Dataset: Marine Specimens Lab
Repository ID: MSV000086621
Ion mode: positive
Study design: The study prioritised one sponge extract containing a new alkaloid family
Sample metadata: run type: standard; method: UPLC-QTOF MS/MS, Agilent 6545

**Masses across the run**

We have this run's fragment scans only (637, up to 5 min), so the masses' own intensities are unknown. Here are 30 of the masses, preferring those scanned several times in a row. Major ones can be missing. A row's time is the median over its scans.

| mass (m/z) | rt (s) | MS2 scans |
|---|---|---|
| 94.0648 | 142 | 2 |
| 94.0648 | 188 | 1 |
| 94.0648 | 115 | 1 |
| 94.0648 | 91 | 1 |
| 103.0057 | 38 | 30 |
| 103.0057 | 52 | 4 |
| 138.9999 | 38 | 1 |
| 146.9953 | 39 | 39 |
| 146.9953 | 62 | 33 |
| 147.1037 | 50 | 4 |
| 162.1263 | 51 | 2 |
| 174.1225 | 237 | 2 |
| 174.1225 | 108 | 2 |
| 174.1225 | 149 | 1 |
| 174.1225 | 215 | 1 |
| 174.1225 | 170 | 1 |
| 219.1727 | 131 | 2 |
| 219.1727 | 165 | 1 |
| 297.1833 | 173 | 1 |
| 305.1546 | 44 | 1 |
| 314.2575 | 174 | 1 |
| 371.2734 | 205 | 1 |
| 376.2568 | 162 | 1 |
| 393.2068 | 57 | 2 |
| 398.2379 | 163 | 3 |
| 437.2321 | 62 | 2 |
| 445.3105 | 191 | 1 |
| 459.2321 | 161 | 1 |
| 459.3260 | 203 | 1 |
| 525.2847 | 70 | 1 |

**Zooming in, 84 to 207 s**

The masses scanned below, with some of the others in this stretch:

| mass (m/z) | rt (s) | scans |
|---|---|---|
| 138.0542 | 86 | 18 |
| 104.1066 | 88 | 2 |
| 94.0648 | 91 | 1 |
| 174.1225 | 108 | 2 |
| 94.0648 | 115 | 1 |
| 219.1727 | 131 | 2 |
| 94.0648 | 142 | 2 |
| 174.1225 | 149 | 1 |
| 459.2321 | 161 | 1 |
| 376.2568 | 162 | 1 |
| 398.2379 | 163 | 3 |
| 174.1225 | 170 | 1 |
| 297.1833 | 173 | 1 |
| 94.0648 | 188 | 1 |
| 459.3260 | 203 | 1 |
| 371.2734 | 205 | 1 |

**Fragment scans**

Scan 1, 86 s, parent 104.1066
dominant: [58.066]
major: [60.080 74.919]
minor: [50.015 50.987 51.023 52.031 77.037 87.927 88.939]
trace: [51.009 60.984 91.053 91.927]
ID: The ion is C5H14NO+. Estimated probability 1.00. Likely class: Organonitrogen compounds.
Peak assignments: 58.066: C3H8N+ (loss of C2H6O); 60.080: C3H10N+ (loss of C2H4O)

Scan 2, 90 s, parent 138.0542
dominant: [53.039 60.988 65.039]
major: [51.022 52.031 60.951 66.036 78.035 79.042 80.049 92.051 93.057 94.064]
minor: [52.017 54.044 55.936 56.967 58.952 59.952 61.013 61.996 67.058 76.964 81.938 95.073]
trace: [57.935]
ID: The ion is C7H8NO2+. Estimated probability 1.00. Likely class: Pyridines and derivatives.
Peak assignments: 51.022: C4H3+ (loss of C3H5NO2); 52.017: C3H2N+ (loss of C4H6O2); 53.039: C4H5+ (loss of C3H3NO2); 65.039: C5H5+ (loss of C2H3NO2); 80.049: C5H6N+ (loss of C2H2O2); 94.064: C6H8N+ (loss of CO2)

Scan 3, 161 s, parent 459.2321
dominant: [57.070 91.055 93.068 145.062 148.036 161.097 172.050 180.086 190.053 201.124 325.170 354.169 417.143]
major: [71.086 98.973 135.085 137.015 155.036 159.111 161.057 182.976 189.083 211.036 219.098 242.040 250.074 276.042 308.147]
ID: By mass alone: 71.086 C5H11+, 57.070 C4H9+. No formula scored well. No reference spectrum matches.

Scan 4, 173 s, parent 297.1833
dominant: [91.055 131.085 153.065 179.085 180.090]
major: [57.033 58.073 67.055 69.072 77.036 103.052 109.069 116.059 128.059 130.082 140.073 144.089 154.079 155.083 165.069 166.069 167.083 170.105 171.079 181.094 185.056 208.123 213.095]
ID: Ion formula probably C20H25O2+. Some main peaks are unassigned, so the spectrum may be mixed.

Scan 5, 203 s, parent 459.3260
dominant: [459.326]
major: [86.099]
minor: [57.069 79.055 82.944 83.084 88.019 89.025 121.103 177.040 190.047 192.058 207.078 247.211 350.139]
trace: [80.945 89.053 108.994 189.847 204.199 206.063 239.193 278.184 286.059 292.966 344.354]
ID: By mass alone: 79.055 C6H7+, 57.069 C4H9+. No formula scored well. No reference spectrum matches.

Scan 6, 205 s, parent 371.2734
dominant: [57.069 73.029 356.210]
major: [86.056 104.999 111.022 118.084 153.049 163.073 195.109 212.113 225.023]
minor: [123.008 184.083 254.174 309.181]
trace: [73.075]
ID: By mass alone: 73.029 C3H5O2+, 57.069 C4H9+. No formula scored well. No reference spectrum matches.

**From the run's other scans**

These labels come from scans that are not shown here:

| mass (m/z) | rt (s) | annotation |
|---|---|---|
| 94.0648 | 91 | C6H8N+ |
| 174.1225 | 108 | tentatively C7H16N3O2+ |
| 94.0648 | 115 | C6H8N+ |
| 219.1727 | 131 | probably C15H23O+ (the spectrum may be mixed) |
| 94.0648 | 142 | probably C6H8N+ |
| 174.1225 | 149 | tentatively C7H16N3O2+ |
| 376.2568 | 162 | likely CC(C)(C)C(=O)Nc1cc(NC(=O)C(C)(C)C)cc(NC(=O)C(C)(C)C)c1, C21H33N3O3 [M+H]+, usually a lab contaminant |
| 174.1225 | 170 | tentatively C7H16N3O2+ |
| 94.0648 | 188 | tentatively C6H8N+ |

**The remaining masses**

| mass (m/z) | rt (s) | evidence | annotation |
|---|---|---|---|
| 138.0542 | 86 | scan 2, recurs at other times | C7H8NO2+ (perhaps background, or a peak's tail) |
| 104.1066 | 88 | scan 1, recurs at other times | C5H14NO+ (perhaps background, or a peak's tail) |
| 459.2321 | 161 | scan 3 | unlabelled |
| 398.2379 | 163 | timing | probably [M+Na]+ of the molecule that gives 376.2568 (C21H33N3O3), usually a lab contaminant |
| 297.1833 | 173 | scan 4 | tentatively C20H25O2+ (the spectrum may be mixed) |
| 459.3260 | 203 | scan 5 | unlabelled |
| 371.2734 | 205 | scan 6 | unlabelled |

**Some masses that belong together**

- At 162 s, 2 masses probably come from one molecule, likely CC(C)(C)C(=O)Nc1cc(NC(=O)C(C)(C)C)cc(NC(=O)C(C)(C)C)c1 (C21H33N3O3), usually a lab contaminant: 376.2568 [M+H]+ and 398.2379 [M+Na]+.